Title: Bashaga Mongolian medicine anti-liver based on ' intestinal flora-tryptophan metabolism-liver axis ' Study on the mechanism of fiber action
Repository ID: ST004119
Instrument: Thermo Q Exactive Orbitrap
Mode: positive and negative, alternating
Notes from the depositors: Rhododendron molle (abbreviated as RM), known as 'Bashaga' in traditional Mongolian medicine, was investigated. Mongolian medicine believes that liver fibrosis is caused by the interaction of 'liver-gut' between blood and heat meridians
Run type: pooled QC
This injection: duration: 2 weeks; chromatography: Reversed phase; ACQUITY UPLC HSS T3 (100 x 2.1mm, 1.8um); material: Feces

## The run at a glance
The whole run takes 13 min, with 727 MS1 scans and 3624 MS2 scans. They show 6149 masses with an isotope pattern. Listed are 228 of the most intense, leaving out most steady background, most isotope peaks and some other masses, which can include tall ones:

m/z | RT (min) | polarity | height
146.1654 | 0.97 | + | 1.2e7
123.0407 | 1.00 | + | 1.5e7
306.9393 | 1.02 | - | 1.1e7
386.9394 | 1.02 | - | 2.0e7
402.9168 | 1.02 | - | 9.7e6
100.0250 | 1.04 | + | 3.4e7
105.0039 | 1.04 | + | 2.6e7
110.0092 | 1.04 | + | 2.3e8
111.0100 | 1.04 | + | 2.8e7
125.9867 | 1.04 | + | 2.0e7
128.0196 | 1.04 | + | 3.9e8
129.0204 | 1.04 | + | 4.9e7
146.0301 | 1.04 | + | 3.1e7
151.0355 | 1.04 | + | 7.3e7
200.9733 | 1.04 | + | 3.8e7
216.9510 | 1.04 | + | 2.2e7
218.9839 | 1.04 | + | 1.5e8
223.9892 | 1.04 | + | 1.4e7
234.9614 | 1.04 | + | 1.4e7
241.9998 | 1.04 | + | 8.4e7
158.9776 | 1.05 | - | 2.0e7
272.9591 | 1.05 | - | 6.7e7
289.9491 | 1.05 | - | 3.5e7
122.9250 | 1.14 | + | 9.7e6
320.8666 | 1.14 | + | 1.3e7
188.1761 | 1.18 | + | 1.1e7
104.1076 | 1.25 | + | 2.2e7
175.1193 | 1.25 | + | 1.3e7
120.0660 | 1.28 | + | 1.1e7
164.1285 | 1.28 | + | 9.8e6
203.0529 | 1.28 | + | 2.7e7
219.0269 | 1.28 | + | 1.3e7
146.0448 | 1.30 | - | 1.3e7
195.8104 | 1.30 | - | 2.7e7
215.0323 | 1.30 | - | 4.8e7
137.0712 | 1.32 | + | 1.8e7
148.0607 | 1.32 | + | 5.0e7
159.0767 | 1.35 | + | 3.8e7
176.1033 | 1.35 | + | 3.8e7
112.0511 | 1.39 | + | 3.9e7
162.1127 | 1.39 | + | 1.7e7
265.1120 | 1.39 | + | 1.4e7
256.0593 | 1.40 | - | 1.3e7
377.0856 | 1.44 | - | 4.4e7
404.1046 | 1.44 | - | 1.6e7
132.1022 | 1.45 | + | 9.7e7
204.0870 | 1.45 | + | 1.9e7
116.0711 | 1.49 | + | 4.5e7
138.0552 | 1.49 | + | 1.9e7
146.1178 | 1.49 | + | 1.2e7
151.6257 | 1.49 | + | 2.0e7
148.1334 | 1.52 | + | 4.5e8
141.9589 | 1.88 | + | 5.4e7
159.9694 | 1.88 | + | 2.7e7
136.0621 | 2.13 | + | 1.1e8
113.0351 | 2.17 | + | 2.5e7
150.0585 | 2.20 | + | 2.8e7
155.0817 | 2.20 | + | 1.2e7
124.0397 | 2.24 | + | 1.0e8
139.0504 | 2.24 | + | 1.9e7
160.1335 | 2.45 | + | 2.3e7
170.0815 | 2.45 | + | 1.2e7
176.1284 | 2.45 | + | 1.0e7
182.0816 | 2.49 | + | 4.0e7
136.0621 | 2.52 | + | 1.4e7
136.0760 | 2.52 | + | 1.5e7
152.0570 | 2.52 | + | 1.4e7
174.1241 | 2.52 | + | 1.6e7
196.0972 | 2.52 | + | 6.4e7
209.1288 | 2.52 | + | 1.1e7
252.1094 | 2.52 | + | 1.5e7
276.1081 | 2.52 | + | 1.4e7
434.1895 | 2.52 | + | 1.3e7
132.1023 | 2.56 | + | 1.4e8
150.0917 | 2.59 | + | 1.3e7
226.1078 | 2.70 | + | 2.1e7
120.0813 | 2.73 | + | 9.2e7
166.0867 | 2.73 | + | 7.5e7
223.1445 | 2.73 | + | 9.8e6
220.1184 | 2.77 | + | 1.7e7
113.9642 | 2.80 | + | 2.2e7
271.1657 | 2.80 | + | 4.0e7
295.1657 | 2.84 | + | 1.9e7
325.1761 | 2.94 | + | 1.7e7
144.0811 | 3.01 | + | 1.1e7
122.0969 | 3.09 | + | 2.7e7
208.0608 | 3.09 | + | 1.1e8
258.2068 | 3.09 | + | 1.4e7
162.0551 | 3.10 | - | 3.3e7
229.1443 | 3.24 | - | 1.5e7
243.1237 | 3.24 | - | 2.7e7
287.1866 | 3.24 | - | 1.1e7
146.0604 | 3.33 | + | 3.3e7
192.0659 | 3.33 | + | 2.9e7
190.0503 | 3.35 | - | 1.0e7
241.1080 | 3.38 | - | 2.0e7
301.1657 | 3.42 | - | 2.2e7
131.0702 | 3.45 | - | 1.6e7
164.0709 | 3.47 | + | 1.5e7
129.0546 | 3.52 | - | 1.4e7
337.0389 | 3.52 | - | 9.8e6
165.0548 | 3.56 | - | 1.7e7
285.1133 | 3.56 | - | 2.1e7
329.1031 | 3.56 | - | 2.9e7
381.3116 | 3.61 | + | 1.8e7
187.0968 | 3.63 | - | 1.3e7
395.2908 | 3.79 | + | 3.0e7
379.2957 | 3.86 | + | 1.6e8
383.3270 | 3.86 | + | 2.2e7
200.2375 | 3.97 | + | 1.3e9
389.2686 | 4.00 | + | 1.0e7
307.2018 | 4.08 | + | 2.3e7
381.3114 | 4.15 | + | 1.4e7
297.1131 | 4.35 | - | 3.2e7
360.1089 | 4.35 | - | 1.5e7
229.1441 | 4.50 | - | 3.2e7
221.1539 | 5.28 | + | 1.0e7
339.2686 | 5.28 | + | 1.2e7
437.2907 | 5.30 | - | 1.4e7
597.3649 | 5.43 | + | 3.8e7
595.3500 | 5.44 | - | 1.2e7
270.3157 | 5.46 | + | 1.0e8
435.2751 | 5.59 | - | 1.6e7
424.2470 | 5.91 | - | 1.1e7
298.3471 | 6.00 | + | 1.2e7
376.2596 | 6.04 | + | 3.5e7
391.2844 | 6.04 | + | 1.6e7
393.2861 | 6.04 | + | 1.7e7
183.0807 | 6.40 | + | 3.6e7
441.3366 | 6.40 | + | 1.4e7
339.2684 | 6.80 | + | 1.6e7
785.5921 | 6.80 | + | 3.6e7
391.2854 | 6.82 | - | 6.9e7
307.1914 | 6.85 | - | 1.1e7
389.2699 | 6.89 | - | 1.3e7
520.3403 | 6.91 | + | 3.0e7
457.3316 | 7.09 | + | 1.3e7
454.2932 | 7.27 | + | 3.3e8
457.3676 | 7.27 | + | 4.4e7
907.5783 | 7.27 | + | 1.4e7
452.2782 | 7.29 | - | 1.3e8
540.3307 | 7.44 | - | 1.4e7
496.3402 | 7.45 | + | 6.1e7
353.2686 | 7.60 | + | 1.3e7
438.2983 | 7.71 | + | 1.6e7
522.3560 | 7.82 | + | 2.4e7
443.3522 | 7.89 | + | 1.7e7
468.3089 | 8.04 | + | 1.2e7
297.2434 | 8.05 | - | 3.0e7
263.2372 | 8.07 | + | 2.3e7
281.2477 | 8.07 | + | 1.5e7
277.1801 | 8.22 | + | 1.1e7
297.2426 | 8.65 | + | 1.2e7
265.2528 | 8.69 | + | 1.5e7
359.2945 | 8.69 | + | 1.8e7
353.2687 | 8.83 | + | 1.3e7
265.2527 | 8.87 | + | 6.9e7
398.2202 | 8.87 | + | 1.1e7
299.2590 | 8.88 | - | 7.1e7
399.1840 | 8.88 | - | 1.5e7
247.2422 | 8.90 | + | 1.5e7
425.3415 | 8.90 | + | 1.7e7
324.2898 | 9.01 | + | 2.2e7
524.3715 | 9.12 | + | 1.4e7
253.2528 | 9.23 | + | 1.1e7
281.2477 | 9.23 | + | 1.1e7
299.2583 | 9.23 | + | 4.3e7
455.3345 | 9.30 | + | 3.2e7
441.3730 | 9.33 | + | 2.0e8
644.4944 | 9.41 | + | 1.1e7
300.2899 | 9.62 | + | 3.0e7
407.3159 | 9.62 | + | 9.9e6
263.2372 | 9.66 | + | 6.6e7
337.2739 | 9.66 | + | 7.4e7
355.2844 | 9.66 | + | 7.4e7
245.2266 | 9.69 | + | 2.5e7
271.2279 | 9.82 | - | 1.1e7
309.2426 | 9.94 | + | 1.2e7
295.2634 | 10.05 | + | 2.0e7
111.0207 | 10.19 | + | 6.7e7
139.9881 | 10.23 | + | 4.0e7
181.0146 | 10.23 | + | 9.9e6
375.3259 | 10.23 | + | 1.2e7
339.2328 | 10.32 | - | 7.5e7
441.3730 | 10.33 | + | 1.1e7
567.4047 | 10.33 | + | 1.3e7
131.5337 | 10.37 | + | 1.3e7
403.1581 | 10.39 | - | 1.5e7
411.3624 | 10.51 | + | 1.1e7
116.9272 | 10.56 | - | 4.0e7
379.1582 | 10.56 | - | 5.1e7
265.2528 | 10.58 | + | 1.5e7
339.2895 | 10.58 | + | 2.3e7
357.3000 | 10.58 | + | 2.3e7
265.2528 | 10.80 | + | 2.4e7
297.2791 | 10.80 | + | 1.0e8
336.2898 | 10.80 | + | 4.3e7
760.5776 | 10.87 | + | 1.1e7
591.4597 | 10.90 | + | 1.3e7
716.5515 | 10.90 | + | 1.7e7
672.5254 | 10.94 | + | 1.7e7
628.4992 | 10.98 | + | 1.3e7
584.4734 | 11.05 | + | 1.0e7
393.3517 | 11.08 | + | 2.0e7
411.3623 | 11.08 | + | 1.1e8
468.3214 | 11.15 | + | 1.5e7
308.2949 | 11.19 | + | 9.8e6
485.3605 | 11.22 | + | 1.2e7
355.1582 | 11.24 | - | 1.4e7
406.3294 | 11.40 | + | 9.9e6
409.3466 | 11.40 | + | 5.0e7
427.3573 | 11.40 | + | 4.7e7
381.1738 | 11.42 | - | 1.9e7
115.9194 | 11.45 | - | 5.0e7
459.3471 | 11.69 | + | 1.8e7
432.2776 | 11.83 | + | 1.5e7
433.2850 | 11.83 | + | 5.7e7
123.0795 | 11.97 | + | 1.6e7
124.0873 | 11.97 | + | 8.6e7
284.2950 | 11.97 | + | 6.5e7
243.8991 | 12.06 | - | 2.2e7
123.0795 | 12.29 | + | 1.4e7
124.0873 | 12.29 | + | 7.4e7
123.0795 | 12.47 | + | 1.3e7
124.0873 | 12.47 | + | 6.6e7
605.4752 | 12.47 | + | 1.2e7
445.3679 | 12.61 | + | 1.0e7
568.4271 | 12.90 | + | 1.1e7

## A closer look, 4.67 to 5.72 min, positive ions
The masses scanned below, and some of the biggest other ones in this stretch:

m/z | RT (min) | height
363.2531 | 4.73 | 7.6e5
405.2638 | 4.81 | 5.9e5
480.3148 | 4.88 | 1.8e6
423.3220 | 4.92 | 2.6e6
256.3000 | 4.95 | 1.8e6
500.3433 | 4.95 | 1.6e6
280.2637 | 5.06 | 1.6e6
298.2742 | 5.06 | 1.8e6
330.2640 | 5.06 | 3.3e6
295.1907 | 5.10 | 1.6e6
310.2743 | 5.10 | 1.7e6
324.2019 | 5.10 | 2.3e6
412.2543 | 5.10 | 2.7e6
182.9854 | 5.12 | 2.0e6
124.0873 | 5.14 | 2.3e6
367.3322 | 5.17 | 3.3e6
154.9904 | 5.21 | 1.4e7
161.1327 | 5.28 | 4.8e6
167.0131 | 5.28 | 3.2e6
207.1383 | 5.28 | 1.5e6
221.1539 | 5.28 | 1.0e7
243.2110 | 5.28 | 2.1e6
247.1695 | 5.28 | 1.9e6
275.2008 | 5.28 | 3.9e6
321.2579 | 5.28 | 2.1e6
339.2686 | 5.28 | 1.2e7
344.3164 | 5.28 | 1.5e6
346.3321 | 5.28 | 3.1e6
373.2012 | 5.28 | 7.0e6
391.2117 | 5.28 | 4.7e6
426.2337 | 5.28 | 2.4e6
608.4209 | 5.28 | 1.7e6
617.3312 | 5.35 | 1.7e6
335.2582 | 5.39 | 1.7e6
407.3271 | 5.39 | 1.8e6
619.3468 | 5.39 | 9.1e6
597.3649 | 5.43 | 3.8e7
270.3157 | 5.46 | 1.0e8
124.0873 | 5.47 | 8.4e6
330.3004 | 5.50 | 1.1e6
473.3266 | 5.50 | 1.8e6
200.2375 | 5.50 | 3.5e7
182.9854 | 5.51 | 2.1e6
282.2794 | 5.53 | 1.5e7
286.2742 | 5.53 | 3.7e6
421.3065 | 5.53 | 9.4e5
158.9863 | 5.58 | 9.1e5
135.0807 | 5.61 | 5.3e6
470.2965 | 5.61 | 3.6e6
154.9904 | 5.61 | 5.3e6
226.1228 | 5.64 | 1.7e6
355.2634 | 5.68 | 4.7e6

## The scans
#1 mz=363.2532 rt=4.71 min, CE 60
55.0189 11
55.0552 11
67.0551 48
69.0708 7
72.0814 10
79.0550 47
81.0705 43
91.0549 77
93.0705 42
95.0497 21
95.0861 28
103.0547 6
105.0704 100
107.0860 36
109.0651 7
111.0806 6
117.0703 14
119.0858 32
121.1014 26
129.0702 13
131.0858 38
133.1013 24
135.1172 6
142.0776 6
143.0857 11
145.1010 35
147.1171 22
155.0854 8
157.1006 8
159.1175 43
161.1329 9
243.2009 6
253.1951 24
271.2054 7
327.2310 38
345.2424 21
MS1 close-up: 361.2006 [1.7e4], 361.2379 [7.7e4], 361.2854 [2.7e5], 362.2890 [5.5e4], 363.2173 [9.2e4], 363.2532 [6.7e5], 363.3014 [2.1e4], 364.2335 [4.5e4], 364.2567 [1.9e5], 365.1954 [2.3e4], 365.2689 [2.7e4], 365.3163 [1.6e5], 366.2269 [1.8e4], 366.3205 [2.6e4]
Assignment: The ion is C22H35O4+. (p = 0.99)

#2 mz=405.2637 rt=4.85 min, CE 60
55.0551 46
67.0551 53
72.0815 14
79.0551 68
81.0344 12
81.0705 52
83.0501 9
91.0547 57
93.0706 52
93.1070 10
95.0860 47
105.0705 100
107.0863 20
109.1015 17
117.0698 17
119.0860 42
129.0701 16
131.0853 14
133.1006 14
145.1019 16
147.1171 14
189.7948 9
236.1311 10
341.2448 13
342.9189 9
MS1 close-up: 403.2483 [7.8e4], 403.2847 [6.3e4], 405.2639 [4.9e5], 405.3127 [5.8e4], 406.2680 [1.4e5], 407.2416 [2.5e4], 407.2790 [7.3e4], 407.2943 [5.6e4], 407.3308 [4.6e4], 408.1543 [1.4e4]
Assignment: Assigned ions: 105.0705 C8H9+, 93.0706 C7H9+, 91.0547 C7H7+, 81.0705 C6H9+, 79.0551 C6H7+, 67.0551 C5H7+. The ion is C24H37O5+. (p = 1.00)

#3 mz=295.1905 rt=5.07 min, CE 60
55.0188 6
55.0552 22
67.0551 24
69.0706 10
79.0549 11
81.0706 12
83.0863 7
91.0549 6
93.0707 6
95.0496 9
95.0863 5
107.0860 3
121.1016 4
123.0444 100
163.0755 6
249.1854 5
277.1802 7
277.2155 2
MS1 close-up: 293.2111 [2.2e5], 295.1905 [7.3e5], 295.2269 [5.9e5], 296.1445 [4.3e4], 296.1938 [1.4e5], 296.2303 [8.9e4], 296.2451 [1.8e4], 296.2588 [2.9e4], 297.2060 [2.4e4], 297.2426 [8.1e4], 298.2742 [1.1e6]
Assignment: Likely formula C17H26O4 ([M+H]+, ion C17H27O4+). (p = 0.95).
Ranked candidates for C17H26O4 [M+H]+: O=C(O)CCCCCCCCCCc1cc(O)cc(O)c1 (in silico) (12%) | 11-(3,4-dihydroxyphenyl)undecanoic acid, O=C(O)CCCCCCCCCCc1ccc(O)c(O)c1 (4%) | 1-(3,5-dihydroxyphenyl)nonan-2-yl acetate, CCCCCCCC(Cc1cc(O)cc(O)c1)OC(C)=O (3%) | not listed (81%)

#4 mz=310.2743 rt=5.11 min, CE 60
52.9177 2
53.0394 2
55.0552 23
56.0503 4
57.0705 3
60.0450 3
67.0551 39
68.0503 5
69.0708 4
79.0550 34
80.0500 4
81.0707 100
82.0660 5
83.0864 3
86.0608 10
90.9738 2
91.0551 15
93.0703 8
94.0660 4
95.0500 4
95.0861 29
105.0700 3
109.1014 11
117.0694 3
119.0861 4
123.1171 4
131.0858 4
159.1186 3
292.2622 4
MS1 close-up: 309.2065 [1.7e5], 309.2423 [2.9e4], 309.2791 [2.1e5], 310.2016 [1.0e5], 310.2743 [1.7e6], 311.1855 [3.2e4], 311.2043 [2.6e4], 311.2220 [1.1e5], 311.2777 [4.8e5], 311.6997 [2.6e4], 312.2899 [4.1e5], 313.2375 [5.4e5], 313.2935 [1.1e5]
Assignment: The ion is C19H36NO2+. (p = 0.99)

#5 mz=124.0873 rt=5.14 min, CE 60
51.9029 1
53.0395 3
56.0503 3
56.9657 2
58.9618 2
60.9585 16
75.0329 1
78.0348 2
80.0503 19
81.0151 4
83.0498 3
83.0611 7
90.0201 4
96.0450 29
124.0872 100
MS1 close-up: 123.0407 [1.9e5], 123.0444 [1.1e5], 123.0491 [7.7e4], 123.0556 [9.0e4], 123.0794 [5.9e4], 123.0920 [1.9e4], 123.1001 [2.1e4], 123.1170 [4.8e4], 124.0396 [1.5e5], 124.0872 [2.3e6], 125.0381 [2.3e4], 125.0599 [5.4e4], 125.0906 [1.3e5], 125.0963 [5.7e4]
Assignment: Ion formula probably C6H10N3+. This spectrum alone may not be enough to confirm it.

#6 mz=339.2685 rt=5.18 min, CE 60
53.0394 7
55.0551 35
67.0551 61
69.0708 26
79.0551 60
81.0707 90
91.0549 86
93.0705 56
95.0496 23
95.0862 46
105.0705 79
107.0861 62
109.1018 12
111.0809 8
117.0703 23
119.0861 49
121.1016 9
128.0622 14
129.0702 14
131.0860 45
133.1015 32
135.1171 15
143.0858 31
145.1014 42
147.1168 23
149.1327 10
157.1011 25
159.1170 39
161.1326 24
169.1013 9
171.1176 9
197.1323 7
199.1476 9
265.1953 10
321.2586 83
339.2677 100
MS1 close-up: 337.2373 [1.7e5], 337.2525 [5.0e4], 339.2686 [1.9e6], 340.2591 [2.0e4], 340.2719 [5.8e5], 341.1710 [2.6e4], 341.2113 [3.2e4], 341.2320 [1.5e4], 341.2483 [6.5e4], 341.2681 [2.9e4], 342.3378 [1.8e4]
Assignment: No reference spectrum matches. Candidate ion formulas, none certain: C24H35O+ 0.96. If C24H35O+: assigned ions: 321.2586 C24H33+, 91.0549 C7H7+, 81.0707 C6H9+. Mass differences fit H2O to 321.2586.

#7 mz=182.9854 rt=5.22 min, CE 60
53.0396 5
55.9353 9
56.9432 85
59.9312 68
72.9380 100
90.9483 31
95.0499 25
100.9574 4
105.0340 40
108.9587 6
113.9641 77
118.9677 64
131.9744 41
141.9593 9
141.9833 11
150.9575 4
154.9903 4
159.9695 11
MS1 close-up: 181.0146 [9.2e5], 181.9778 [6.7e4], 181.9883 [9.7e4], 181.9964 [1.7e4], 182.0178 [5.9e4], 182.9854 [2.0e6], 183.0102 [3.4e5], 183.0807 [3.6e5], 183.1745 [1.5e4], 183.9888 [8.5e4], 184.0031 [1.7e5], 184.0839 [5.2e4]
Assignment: Reads as inorganic or metal-containing ion. (p = 0.80)

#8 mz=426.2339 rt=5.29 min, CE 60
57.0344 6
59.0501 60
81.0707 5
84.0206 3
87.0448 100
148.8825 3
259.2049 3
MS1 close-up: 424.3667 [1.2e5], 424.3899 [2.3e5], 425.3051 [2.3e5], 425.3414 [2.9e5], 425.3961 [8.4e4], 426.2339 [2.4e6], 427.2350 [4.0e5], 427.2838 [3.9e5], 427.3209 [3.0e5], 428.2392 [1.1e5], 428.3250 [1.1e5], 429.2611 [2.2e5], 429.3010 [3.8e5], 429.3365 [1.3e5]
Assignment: Peaks explained: 87.0448 C4H7O2+, 59.0501 C3H7O+. Ion formula probably C18H36NO10+. (p = 0.50)

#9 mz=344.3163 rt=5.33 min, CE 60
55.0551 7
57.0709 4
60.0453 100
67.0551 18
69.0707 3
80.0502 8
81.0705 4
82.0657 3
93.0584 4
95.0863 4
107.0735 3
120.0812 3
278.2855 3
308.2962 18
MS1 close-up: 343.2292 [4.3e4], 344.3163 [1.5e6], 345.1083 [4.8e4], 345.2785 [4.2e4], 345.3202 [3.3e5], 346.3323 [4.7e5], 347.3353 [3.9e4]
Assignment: Likely formula C20H41NO3 ([M+H]+, ion C20H42NO3+). (p = 0.96)

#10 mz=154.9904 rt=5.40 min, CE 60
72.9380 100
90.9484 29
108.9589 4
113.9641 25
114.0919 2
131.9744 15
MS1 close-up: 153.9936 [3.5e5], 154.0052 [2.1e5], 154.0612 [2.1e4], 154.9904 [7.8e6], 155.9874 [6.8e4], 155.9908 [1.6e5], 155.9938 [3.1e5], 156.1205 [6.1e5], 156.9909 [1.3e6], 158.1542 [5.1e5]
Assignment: Reads as inorganic or metal-containing ion. (p = 0.80)

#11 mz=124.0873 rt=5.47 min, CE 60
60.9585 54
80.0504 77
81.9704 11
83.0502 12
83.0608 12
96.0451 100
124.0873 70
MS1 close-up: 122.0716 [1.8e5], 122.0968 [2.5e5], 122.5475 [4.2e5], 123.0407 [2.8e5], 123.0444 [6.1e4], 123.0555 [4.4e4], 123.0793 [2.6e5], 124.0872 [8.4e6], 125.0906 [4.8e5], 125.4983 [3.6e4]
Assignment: Ion formula probably C6H10N3+. This spectrum alone may not be enough to confirm it.

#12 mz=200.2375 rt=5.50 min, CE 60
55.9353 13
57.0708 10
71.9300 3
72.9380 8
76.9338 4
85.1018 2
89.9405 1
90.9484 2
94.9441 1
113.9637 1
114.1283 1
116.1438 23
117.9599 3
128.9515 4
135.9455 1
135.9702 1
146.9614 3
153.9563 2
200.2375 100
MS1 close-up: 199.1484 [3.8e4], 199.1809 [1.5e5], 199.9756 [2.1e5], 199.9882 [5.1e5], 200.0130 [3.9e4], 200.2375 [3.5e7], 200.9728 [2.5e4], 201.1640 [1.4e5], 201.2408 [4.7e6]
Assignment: Ion formula probably C13H30N+. This spectrum alone may not be enough to confirm it.

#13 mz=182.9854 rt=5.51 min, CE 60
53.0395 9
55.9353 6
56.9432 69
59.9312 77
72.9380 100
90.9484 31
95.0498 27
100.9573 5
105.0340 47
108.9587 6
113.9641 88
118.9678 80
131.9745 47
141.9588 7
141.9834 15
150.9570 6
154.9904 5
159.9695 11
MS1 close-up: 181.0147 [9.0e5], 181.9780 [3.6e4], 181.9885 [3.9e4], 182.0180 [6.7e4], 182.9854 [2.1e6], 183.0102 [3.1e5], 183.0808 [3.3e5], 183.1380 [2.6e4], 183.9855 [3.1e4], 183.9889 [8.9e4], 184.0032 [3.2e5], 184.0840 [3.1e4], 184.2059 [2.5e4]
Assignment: Reads as inorganic or metal-containing ion. (p = 0.80)

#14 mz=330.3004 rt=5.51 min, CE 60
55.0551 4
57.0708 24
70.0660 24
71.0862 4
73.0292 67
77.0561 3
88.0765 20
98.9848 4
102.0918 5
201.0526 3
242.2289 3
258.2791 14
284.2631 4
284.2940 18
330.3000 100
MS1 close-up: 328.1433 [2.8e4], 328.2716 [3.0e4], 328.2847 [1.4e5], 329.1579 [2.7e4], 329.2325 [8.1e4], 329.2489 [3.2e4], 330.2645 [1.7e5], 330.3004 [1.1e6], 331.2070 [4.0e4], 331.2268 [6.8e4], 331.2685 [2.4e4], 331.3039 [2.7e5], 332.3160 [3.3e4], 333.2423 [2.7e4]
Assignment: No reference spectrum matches. No confident formula. Low-mass fragments fit 102.0918 C5H12NO+, 88.0765 C4H10NO+, 73.0292 C3H5O2+, 71.0862 C5H11+.

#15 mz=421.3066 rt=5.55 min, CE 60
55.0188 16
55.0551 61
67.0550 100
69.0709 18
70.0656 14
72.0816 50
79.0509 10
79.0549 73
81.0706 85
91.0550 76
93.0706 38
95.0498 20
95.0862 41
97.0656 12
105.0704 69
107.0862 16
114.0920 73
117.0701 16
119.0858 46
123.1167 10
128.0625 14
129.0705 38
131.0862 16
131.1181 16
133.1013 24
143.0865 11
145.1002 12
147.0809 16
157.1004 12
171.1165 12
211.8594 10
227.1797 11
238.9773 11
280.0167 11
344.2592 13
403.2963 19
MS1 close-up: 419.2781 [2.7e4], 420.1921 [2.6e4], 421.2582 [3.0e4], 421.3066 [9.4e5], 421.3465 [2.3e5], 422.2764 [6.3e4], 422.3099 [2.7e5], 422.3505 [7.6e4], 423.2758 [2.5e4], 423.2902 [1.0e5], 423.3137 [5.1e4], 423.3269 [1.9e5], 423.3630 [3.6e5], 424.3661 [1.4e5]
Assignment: Likely formula C24H40N2O4 ([M+H]+, ion C24H41N2O4+). (p = 0.73)

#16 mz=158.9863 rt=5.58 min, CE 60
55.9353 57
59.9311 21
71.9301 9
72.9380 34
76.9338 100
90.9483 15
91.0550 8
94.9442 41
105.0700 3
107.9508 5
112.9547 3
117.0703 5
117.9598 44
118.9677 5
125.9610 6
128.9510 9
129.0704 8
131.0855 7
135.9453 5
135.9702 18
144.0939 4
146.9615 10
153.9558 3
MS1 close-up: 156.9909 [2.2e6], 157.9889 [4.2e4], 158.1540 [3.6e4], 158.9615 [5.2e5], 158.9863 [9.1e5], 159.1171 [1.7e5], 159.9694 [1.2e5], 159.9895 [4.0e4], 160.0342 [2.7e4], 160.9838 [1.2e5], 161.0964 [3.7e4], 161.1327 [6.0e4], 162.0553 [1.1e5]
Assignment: Reads as inorganic or metal-containing ion. (p = 0.80)

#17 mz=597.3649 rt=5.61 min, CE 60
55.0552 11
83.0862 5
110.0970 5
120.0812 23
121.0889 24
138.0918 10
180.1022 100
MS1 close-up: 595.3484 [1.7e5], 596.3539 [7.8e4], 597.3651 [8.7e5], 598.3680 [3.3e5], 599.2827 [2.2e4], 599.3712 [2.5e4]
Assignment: [M+H]+ of C33H48N4O6; best candidate, uncertain: Stercobilinogen, CCC1C(=O)NC(Cc2[nH]c(Cc3[nH]c(CC4NC(=O)C(C)C4CC)c(C)c3CCC(=O)O)c(CCC(=O)O)c2C)C1C. This ion alone may not settle the call. (p = 0.70)

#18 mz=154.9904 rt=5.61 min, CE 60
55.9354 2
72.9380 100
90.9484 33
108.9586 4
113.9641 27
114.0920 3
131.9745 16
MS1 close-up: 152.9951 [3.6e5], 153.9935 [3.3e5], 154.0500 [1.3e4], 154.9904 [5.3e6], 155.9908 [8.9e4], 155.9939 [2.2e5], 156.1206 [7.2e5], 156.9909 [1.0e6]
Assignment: Reads as inorganic or metal-containing ion. (p = 0.80)

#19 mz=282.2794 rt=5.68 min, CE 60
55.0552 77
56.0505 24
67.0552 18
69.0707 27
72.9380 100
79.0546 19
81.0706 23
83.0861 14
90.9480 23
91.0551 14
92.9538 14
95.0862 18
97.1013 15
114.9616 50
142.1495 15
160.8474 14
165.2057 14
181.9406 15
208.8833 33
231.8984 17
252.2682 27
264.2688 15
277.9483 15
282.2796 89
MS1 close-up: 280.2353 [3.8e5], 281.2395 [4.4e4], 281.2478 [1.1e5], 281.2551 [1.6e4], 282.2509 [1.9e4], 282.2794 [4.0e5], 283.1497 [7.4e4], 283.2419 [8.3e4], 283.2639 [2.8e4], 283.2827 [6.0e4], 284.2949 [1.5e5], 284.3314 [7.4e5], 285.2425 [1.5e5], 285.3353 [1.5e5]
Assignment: Fragments: 81.0706 C6H9+, 69.0707 C5H9+, 56.0505 C3H6N+, 55.0552 C4H7+. Ion formula probably C18H36NO+.

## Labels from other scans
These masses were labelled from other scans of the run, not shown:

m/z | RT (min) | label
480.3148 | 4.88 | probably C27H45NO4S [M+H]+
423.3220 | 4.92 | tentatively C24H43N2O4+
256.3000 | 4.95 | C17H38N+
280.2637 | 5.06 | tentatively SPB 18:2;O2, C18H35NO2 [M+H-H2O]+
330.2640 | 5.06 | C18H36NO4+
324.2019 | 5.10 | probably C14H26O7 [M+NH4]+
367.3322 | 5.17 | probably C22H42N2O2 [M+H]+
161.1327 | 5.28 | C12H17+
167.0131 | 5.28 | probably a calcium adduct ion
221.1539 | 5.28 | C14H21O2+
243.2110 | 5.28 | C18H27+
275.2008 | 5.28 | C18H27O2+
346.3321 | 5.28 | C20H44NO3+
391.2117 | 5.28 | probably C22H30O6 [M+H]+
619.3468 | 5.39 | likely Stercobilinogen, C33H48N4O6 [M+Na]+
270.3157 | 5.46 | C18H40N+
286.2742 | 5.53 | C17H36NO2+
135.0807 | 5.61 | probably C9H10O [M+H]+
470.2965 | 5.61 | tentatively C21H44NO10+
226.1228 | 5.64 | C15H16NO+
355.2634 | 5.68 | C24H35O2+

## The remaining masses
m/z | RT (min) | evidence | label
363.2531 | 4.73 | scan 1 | C22H35O4+
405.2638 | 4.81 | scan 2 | C24H37O5+
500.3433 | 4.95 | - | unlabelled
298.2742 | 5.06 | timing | probably [M+H]+ of the molecule that gives 280.2637 (tentatively SPB 18:2;O2)
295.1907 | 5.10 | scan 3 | probably C17H26O4 [M+H]+
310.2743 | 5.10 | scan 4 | C19H36NO2+
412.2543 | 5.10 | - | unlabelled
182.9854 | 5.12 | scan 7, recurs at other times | probably an inorganic or metal-containing ion (perhaps background, or a peak's tail)
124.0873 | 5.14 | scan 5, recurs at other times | tentatively C6H10N3+ (perhaps background, or a peak's tail)
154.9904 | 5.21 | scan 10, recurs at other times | probably an inorganic or metal-containing ion (perhaps background, or a peak's tail)
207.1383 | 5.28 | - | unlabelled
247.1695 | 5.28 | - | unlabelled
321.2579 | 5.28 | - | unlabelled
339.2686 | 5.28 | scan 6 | unlabelled
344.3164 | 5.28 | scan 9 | probably C20H41NO3 [M+H]+
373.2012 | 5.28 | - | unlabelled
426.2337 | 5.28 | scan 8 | tentatively C18H36NO10+
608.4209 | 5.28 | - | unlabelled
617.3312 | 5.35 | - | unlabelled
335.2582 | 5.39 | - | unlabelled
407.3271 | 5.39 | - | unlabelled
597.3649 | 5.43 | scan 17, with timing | probably [M+H]+ of the molecule that gives 619.3468 (likely Stercobilinogen)
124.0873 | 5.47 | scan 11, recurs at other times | tentatively C6H10N3+ (perhaps background, or a peak's tail)
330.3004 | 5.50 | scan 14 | unlabelled
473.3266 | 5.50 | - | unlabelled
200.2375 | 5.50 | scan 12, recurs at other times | tentatively C13H30N+ (perhaps background, or a peak's tail)
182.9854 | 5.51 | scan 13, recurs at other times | probably an inorganic or metal-containing ion (perhaps background, or a peak's tail)
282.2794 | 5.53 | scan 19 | tentatively C18H36NO+
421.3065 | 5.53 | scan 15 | probably C24H40N2O4 [M+H]+
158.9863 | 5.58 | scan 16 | probably an inorganic or metal-containing ion
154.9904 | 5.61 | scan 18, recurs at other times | probably an inorganic or metal-containing ion (perhaps background, or a peak's tail)

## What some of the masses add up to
- At 5.06 min, 2 masses probably come from one molecule, tentatively SPB 18:2;O2 (C18H35NO2): 280.2637 [M+H-H2O]+ and 298.2742 [M+H]+.
- At 5.39 min, 2 masses probably come from one molecule, likely Stercobilinogen (C33H48N4O6): 619.3468 [M+Na]+ and 597.3649 [M+H]+.